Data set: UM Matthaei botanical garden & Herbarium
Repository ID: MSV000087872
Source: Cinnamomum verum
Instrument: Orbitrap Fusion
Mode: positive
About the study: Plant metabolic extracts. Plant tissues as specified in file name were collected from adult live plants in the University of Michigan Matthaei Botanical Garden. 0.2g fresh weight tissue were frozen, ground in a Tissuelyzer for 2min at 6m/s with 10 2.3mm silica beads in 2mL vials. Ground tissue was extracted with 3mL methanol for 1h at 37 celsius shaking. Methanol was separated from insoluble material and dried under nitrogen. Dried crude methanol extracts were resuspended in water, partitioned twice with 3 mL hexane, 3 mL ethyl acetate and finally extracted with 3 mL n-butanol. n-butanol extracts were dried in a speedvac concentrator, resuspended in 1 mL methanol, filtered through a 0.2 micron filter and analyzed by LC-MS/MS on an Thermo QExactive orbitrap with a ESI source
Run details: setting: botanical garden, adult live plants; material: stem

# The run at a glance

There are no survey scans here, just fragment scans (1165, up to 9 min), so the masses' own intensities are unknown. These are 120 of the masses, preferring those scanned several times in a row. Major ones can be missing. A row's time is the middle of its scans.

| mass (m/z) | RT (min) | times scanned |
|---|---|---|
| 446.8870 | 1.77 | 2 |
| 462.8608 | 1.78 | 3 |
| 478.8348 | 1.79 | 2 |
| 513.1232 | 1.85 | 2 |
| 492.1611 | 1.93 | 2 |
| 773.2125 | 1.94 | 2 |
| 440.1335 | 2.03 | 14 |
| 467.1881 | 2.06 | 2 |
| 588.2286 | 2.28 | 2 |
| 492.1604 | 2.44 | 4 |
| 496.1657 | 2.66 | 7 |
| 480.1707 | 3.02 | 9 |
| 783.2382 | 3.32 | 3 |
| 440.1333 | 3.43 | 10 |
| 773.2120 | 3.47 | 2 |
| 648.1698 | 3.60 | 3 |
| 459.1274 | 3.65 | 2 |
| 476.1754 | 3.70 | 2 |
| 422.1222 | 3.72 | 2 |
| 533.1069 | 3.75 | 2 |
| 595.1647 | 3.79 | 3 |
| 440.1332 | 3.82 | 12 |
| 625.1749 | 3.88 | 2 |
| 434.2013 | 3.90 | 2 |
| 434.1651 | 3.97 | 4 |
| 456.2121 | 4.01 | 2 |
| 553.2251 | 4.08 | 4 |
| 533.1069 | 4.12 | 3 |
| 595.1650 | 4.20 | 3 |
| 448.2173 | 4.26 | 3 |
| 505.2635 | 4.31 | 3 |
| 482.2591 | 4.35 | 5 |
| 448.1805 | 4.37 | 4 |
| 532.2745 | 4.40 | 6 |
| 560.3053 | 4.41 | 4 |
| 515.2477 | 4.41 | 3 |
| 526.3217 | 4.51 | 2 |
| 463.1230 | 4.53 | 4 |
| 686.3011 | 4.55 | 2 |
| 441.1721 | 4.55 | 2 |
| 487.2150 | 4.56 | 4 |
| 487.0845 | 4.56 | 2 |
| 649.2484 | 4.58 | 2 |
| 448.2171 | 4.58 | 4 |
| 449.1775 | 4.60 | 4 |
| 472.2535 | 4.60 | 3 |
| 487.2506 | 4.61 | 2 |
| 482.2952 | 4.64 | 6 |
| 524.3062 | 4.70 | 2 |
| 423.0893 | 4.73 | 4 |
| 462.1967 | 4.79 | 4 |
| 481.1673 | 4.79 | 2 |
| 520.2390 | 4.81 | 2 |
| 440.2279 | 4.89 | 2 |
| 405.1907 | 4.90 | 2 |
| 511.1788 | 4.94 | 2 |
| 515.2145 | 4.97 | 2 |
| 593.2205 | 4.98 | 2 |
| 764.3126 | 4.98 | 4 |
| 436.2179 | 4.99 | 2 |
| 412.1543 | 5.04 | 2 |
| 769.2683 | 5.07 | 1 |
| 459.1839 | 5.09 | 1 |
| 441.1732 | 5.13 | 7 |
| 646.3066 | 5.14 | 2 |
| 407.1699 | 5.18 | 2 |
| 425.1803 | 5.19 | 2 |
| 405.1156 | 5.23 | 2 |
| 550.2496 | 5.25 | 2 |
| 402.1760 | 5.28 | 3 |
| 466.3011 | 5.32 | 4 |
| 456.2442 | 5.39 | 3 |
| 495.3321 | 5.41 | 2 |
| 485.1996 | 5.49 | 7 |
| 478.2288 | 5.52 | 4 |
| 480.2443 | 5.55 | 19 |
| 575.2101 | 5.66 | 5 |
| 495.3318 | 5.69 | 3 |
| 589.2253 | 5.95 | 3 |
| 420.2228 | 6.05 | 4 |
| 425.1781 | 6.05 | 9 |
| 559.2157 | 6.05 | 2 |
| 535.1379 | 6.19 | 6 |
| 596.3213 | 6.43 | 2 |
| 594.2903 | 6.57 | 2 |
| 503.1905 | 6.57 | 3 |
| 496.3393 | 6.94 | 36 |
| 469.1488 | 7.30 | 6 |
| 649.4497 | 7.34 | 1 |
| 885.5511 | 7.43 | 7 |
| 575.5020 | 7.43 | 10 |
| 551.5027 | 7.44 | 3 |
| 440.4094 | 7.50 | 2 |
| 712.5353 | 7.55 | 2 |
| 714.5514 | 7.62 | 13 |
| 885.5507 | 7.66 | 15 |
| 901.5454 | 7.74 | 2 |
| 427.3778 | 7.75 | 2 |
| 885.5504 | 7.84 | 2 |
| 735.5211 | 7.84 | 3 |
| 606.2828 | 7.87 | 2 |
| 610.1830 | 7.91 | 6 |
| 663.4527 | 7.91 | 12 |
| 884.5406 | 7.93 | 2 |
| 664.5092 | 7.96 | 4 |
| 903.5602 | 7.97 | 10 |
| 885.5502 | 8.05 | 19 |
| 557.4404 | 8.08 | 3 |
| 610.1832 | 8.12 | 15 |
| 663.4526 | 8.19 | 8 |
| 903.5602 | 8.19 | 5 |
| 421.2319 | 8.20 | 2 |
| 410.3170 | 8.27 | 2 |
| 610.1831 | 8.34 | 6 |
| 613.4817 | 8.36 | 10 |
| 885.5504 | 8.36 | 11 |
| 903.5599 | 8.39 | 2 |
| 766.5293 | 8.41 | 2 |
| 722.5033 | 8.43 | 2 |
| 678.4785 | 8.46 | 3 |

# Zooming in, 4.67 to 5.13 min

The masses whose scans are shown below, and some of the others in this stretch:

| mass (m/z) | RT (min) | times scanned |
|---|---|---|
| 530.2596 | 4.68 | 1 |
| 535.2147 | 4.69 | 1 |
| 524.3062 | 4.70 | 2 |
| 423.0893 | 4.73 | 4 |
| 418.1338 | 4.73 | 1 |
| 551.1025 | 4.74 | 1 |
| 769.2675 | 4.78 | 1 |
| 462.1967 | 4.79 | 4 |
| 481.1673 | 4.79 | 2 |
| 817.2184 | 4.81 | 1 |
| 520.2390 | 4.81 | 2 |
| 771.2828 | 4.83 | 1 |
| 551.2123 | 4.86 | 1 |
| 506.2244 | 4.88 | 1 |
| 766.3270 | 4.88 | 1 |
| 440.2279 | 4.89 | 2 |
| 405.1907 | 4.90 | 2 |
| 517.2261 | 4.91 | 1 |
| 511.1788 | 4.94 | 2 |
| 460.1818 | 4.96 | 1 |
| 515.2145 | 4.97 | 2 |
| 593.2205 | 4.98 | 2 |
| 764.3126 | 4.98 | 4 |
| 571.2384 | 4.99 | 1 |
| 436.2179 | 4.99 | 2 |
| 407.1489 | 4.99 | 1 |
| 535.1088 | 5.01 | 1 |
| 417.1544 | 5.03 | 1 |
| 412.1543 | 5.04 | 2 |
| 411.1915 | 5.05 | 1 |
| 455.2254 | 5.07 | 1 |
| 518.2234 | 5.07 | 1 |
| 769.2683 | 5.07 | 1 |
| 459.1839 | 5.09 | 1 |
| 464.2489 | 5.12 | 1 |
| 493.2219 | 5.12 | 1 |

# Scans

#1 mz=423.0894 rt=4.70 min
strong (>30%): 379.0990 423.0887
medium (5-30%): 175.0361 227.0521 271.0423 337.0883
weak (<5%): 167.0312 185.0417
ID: Likely formula C17H20O11 ([M+Na]+, ion C17H20NaO11+).

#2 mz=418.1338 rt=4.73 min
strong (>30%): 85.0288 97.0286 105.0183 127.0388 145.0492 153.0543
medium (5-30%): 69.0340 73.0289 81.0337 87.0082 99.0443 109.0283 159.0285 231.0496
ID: Appears at about the same time as scan 1, and together they fit one molecule, C17H20O11, as [M+Na]+ there and [M+NH4]+ here. So this ion is probably C17H24NO11+.
Peak assignments:
69.0340 C4H5O+
73.0289 C3H5O2+
81.0337 C5H5O+
85.0288 C4H5O2+
87.0082 C3H3O3+
97.0286 C5H5O2+
99.0443 C5H7O2+
105.0183 C3H5O4+
109.0283 C6H5O2+
127.0388 C6H7O3+
145.0492 C6H9O4+
153.0543 C8H9O3+
159.0285 C6H7O5+
231.0496 C9H11O7+

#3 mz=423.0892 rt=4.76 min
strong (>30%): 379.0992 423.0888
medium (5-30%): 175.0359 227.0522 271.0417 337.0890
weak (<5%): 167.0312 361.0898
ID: Likely formula C17H20O11 ([M+Na]+, ion C17H20NaO11+). Class: Organooxygen compounds.
Chance of each structure for C17H20O11 [M+Na]+:
COC(=O)c1ccccc1OC1OC(COC(=O)CC(=O)O)C(O)C(O)C1O (in silico), p=0.21
other, p=0.79
Peak assignments:
175.0359 C8H8NaO3+
227.0522 C8H12NaO6+
337.0890 C14H18NaO8+ (C3H2O3 lost)
379.0992 C16H20NaO9+ (CO2 lost)
423.0888 C17H20NaO11+ precursor

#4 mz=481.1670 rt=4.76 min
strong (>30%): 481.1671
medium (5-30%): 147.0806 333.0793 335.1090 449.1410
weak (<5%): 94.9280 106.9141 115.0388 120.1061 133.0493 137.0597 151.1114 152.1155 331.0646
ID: Likely formula C21H30O11 ([M+Na]+, ion C21H30NaO11+). This scan alone may not settle the call.
Peak assignments:
115.0388 C5H7O3+
133.0493 C5H9O4+
137.0597 C8H9O2+
147.0806 C10H11O+
151.1114 C10H15O+
331.0646 C11H16NaO10+
333.0793 C11H18NaO10+
449.1410 C20H26NaO10+ (CH4O lost)
481.1671 C21H30NaO11+ precursor

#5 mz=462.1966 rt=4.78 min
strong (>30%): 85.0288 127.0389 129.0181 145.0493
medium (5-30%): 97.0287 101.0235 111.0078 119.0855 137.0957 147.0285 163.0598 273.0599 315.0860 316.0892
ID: Likely formula C20H28O11 ([M+NH4]+, ion C20H32NO11+).
Peak assignments:
85.0288 C4H5O2+
97.0287 C5H5O2+
101.0235 C4H5O3+
111.0078 C5H3O3+
119.0855 C9H11+
127.0389 C6H7O3+
129.0181 C5H5O4+
137.0957 C9H13O+
145.0493 C6H9O4+
147.0285 C5H7O5+
163.0598 C6H11O5+
273.0599 C11H13O8+
315.0860 C17H15O6+

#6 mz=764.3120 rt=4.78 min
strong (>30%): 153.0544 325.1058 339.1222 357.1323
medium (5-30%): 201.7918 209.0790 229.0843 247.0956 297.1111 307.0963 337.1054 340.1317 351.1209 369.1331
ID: Likely formula C37H46O16 ([M+NH4]+, ion C37H50NO16+). Class: 2-arylbenzofuran flavonoids.
Chance of each structure for C37H46O16 [M+NH4]+:
COc1cc(C(O)C(CO)Oc2c(OC)cc(C3Oc4c(OC)cc(C=CCO)cc4C3COC3OC(CO)C(O)C(O)C3O)cc2OC)ccc1O, p=0.12
COc1cc(C(O)C(CO)Oc2c(OC)cc(C3Oc4c(OC)cc(C=CCO)cc4C3CO)cc2OC)ccc1OC1OC(CO)C(O)C(O)C1O (in silico), p=0.03
other, p=0.85
Peak assignments:
153.0544 C8H9O3+
307.0963 C19H15O4+
339.1222 C20H19O5+
369.1331 C21H21O6+

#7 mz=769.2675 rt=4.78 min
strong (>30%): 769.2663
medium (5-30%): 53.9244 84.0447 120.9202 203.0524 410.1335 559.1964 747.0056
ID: The ion is C37H46NaO16+. This scan alone may not settle the call.

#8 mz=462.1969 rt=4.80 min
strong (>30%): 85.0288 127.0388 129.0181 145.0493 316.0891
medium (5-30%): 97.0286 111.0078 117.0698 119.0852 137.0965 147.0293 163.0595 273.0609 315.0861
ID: Likely formula C20H28O11 ([M+NH4]+, ion C20H32NO11+).
Peak assignments:
85.0288 C4H5O2+
97.0286 C5H5O2+
111.0078 C5H3O3+
117.0698 C9H9+
119.0852 C9H11+
127.0388 C6H7O3+
129.0181 C5H5O4+
137.0965 C9H13O+
145.0493 C6H9O4+
147.0293 C5H7O5+
163.0595 C6H11O5+
273.0609 C11H13O8+
315.0861 C17H15O6+

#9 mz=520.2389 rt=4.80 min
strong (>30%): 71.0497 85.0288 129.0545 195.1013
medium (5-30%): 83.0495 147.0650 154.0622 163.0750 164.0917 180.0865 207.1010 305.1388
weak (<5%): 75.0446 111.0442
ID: Tentatively C=CCc1cc(OC)c(OC2OC(COC3OC(C)C(O)C(O)C3O)C(O)C(O)C2O)c(OC)c1 or a related isomer (C23H34O12, [M+NH4]+). Class: Organooxygen compounds.
Chance of each structure for C23H34O12 [M+NH4]+:
C=CCc1cc(OC)c(OC2OC(COC3OC(C)C(O)C(O)C3O)C(O)C(O)C2O)c(OC)c1, p=0.38
other, p=0.62
Peak assignments:
71.0497 C4H7O+
75.0446 C3H7O2+
83.0495 C5H7O+
85.0288 C4H5O2+
111.0442 C6H7O2+
129.0545 C6H9O3+
147.0650 C6H11O4+
163.0750 C10H11O2+
164.0917 C6H14NO4+
180.0865 C6H14NO5+
195.1013 C11H15O3+
207.1010 C12H15O3+

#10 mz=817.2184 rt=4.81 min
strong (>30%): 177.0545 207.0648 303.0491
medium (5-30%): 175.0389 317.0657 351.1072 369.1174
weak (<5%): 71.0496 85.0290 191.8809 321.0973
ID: The ion is C38H41O20+. Class: Flavonoids.
Peak assignments:
71.0496 C4H7O+
175.0389 C10H7O3+
177.0545 C10H9O3+
207.0648 C11H11O4+
317.0657 C16H13O7+
351.1072 C17H19O8+
369.1174 C17H21O9+

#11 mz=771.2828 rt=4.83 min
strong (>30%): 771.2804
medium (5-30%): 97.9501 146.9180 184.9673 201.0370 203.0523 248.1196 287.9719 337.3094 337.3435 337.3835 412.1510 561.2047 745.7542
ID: The ion is C37H48NaO16+. This scan alone may not settle the call.

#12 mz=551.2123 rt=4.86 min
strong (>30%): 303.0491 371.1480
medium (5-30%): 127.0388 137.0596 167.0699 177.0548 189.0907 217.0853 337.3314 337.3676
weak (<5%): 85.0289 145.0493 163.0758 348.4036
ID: Likely formula C27H34O12 ([M+H]+, ion C27H35O12+).

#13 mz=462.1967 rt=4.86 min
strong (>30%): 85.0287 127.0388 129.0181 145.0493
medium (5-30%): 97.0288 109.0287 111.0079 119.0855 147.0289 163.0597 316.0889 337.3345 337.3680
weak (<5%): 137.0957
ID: Likely formula C20H28O11 ([M+NH4]+, ion C20H32NO11+).
Peak assignments:
85.0287 C4H5O2+
97.0288 C5H5O2+
109.0287 C6H5O2+
111.0079 C5H3O3+
119.0855 C9H11+
127.0388 C6H7O3+
129.0181 C5H5O4+
137.0957 C9H13O+
145.0493 C6H9O4+
147.0289 C5H7O5+
163.0597 C6H11O5+

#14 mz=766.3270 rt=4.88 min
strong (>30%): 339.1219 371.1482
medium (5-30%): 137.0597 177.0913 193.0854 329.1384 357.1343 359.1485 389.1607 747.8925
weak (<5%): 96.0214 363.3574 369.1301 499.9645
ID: Likely formula C37H48O16 ([M+NH4]+, ion C37H52NO16+).

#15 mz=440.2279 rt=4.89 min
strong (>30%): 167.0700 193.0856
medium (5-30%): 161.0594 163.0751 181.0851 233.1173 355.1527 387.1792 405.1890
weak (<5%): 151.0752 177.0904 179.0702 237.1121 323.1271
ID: [M+NH4]+ of C22H30O8; best candidate, uncertain: 5,5'-Dimethoxysecoisolariciresinol, COc1cc(CC(CO)C(CO)Cc2cc(OC)c(O)c(OC)c2)cc(OC)c1O. Class: Dibenzylbutane lignans.
Chance of each structure for C22H30O8 [M+NH4]+:
5,5'-Dimethoxysecoisolariciresinol, COc1cc(CC(CO)C(CO)Cc2cc(OC)c(O)c(OC)c2)cc(OC)c1O, p=0.53
other, p=0.47
Peak assignments:
151.0752 C9H11O2+
161.0594 C10H9O2+
163.0751 C10H11O2+
167.0700 C9H11O3+
177.0904 C11H13O2+
179.0702 C10H11O3+
181.0851 C10H13O3+
193.0856 C11H13O3+
233.1173 C14H17O3+
237.1121 C13H17O4+

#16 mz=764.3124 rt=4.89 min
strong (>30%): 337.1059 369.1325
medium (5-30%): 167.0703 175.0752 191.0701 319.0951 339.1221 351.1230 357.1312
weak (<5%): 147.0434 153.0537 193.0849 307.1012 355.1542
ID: Likely formula C37H46O16 ([M+NH4]+, ion C37H50NO16+).
Peak assignments:
167.0703 C9H11O3+
175.0752 C11H11O2+
191.0701 C11H11O3+
339.1221 C20H19O5+
351.1230 C21H19O5+
369.1325 C21H21O6+

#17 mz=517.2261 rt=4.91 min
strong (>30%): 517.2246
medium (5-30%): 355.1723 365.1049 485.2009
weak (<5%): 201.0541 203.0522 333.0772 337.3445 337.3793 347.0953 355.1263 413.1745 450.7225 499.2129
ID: Losses from the precursor: CH4O to 485.2009. Formula candidates: C26H31F2N4O5+ 0.10.

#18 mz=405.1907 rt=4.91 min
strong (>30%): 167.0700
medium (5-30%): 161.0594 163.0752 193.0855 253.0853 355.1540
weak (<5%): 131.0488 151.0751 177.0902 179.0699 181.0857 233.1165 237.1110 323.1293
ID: Appears at about the same time as scan 15, and the two masses fit one molecule, C22H30O8, as [M+NH4]+ there and [M+H-H2O]+ here. The ion is then C22H29O7+.
Peak assignments:
161.0594 C10H9O2+
163.0752 C10H11O2+
167.0700 C9H11O3+
181.0857 C10H13O3+
193.0855 C11H13O3+
355.1540 C21H23O5+

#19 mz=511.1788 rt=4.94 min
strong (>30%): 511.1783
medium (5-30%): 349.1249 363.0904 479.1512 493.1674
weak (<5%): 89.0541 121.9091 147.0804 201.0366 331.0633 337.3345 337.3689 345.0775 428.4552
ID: Formula only (level 4): C22H23FN10O2S, [M+H]+.
Peak assignments:
147.0804 C10H11O+
201.0366 C12H9OS+
349.1249 C15H18FN6OS+
479.1512 C21H20FN10OS+ (CH4O lost)
493.1674 C22H22FN10OS+ (H2O lost)
511.1783 C22H24FN10O2S+ precursor

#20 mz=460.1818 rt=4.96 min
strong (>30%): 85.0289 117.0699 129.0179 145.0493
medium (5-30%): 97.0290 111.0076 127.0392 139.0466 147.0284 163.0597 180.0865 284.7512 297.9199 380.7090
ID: Ion formula probably C20H30NO11+. This scan alone may not settle the call.
Peak assignments:
85.0289 C4H5O2+
97.0290 C5H5O2+
111.0076 C5H3O3+
117.0699 C9H9+
127.0392 C6H7O3+
129.0179 C5H5O4+
145.0493 C6H9O4+
147.0284 C5H7O5+
163.0597 C6H11O5+
180.0865 C6H14NO5+

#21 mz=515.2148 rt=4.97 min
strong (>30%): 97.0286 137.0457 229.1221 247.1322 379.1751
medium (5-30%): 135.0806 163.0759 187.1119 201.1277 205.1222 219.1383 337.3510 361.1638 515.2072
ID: Fragments with one fitting formula: 137.0457 C5H5N4O+, 135.0806 C9H11O+, 97.0286 C5H5O2+.

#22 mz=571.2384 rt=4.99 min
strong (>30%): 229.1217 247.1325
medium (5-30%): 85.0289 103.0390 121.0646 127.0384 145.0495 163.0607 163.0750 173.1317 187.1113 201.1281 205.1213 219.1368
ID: Likely formula C27H38O13 ([M+H]+, ion C27H39O13+).
Chance of each structure for C27H38O13 [M+H]+:
CC(C=CC1(O)C(C)=CC(=O)CC1(C)C)=CC(=O)OC(C)(CC(=O)O)CC(=O)OC1OC(CO)C(O)C(O)C1O (in silico), p=0.11
CC(C=CC1C(C)=CC(=O)CC1(C)C(=O)O)=CCOC1OC(COC(=O)CC(C)(O)CC(=O)O)C(O)C(O)C1O (in silico), p=0.04
other, p=0.85
Peak assignments:
85.0289 C4H5O2+
103.0390 C4H7O3+
121.0646 C8H9O+
127.0384 C6H7O3+
145.0495 C6H9O4+
163.0607 C6H11O5+
163.0750 C10H11O2+
173.1317 C13H17+
187.1113 C13H15O+
201.1281 C14H17O+
229.1217 C15H17O2+
247.1325 C15H19O3+

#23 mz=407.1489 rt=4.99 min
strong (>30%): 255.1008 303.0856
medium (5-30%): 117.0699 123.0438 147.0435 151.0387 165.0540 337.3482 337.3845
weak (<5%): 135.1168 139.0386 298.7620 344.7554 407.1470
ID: Ion formula probably C24H23O6+.
Chance of each structure for C24H22O6 [M+H]+:
Oc1ccc(C2Oc3c(CC=Cc4ccccc4)c(O)cc(O)c3CC2O)cc1O, p=0.13
other, p=0.87
Peak assignments:
117.0699 C9H9+
123.0438 C7H7O2+
139.0386 C7H7O3+
147.0435 C9H7O2+
151.0387 C8H7O3+
165.0540 C9H9O3+
255.1008 C16H15O3+
303.0856 C16H15O6+
407.1470 C24H23O6+ precursor

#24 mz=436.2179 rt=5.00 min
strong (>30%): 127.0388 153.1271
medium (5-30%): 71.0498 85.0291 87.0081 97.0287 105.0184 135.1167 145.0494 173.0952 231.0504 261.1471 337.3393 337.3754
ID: Likely formula C19H30O10 ([M+NH4]+, ion C19H34NO10+).
Peak assignments:
71.0498 C4H7O+
85.0291 C4H5O2+
87.0081 C3H3O3+
97.0287 C5H5O2+
105.0184 C3H5O4+
127.0388 C6H7O3+
135.1167 C10H15+
145.0494 C6H9O4+
153.1271 C10H17O+
231.0504 C9H11O7+

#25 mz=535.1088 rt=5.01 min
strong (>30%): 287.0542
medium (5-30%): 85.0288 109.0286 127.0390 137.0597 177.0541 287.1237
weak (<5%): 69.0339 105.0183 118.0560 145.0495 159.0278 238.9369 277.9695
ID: The ion is C24H23O14+.

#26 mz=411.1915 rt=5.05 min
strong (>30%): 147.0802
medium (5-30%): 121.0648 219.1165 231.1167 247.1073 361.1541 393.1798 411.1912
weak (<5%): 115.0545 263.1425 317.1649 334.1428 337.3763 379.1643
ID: Ion formula probably C23H27N2O5+. This scan alone may not settle the call.
Peak assignments:
121.0648 C8H9O+
147.0802 C10H11O+
219.1165 C17H15+
231.1167 C18H15+
247.1073 C13H15N2O3+
317.1649 C21H21N2O+ (C2H6O4 lost)
361.1541 C22H21N2O3+
411.1912 C23H27N2O5+ precursor

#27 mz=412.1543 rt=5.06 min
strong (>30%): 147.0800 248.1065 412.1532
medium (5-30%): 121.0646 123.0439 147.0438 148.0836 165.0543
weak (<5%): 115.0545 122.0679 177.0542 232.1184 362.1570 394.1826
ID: Fragments with one fitting formula: 123.0439 C7H7O2+, 121.0646 C8H9O+.

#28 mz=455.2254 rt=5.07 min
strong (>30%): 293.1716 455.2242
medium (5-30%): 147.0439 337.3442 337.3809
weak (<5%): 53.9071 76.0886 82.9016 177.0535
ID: The ion is C21H36NaO9+. This scan alone may not settle the call.

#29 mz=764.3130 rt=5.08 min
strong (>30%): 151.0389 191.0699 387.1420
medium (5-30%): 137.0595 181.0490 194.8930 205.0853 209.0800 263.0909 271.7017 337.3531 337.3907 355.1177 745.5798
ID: Tentatively COc1cc(C2OC(c3cc(OC)c(OC(CO)C(O)c4ccc(OC5OC(CO)C(O)C(O)C5O)c(OC)c4)c(OC)c3)C3COCC23)ccc1O or a related isomer (C37H46O16, [M+NH4]+). Class: Lignan glycosides.
Peak assignments:
137.0595 C8H9O2+
151.0389 C8H7O3+
181.0490 C9H9O4+
191.0699 C11H11O3+
205.0853 C12H13O3+
209.0800 C11H13O4+
263.0909 C14H15O5+
355.1177 C20H19O6+

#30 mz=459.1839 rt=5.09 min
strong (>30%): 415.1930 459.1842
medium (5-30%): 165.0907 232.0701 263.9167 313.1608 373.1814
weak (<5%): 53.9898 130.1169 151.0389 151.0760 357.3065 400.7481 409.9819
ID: Ion formula probably C19H32NaO11+. Another ion of the same compound would help confirm this.

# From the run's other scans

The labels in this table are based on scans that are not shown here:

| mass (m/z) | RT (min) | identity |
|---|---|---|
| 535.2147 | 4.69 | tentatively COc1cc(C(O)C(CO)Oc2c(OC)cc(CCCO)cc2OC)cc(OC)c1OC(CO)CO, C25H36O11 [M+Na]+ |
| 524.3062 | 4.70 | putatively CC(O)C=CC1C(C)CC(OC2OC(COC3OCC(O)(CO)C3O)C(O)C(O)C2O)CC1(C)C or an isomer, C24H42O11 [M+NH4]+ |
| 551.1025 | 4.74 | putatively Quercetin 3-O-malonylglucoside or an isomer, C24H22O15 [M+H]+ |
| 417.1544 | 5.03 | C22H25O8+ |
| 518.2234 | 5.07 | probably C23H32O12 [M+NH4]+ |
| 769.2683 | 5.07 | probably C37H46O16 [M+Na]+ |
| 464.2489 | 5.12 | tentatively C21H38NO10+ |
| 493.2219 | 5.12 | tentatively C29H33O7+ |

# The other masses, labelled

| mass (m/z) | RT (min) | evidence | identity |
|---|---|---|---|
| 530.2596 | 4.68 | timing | probably [M+NH4]+ of the molecule that gives 535.2147 (C25H36O11) |
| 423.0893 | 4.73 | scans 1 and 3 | probably C17H20O11 [M+Na]+ |
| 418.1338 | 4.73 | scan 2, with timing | probably [M+NH4]+ of the molecule that gives 423.0893 (C17H20O11) |
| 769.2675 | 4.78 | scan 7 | probably C37H46NaO16+ |
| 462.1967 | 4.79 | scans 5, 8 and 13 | probably C20H28O11 [M+NH4]+ |
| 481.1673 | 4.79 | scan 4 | probably C21H30O11 [M+Na]+ |
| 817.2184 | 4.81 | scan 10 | C38H41O20+ |
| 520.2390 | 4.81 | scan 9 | tentatively C=CCc1cc(OC)c(OC2OC(COC3OC(C)C(O)C(O)C3O)C(O)C(O)C2O)c(OC)c1 or an isomer, C23H34O12 [M+NH4]+ |
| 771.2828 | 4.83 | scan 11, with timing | probably [M+Na]+ of the molecule that gives 766.3270 (C37H48O16) |
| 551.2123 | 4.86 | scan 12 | probably C27H34O12 [M+H]+ |
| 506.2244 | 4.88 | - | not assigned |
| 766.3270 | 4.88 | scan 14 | probably C37H48O16 [M+NH4]+ |
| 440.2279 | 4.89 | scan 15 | tentatively 5,5'-Dimethoxysecoisolariciresinol, C22H30O8 [M+NH4]+ |
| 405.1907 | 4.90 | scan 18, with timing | probably [M+H-H2O]+ of the molecule that gives 440.2279 (tentatively 5,5'-Dimethoxysecoisolariciresinol) |
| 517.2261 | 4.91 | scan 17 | not assigned |
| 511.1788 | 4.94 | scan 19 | probably C22H23FN10O2S [M+H]+ |
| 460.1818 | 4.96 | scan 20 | tentatively C20H30NO11+ |
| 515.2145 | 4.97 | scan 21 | not assigned |
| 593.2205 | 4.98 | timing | probably [M+Na]+ of the molecule that gives 571.2384 (C27H38O13) |
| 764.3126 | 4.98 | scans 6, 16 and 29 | tentatively COc1cc(C2OC(c3cc(OC)c(OC(CO)C(O)c4ccc(OC5OC(CO)C(O)C(O)C5O)c(OC)c4)c(OC)c3)C3COCC23)ccc1O or an isomer, C37H46O16 [M+NH4]+ |
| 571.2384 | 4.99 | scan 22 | probably C27H38O13 [M+H]+ |
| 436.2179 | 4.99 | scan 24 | probably C19H30O10 [M+NH4]+ |
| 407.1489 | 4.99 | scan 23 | tentatively C24H23O6+ |
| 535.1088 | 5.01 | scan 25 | probably C24H23O14+ |
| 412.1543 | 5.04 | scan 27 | not assigned |
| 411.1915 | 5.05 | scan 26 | tentatively C23H27N2O5+ |
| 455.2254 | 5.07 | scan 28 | probably C21H36NaO9+ |
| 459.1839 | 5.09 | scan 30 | tentatively C19H32NaO11+ |

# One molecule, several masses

- At 4.69 min, 2 masses probably come from one molecule, tentatively COc1cc(C(O)C(CO)Oc2c(OC)cc(CCCO)cc2OC)cc(OC)c1OC(CO)CO (C25H36O11): 535.2147 [M+Na]+ and 530.2596 [M+NH4]+.
- At 4.73 min, 2 masses probably come from one molecule, C17H20O11: 423.0893 [M+Na]+ and 418.1338 [M+NH4]+.
- At 4.88 min, 2 masses probably come from one molecule, C37H48O16: 766.3270 [M+NH4]+ and 771.2828 [M+Na]+.
- At 4.89 min, 2 masses probably come from one molecule, tentatively 5,5'-Dimethoxysecoisolariciresinol (C22H30O8): 440.2279 [M+NH4]+ and 405.1907 [M+H-H2O]+.
- At 4.99 min, 2 masses probably come from one molecule, C27H38O13: 571.2384 [M+H]+ and 593.2205 [M+Na]+.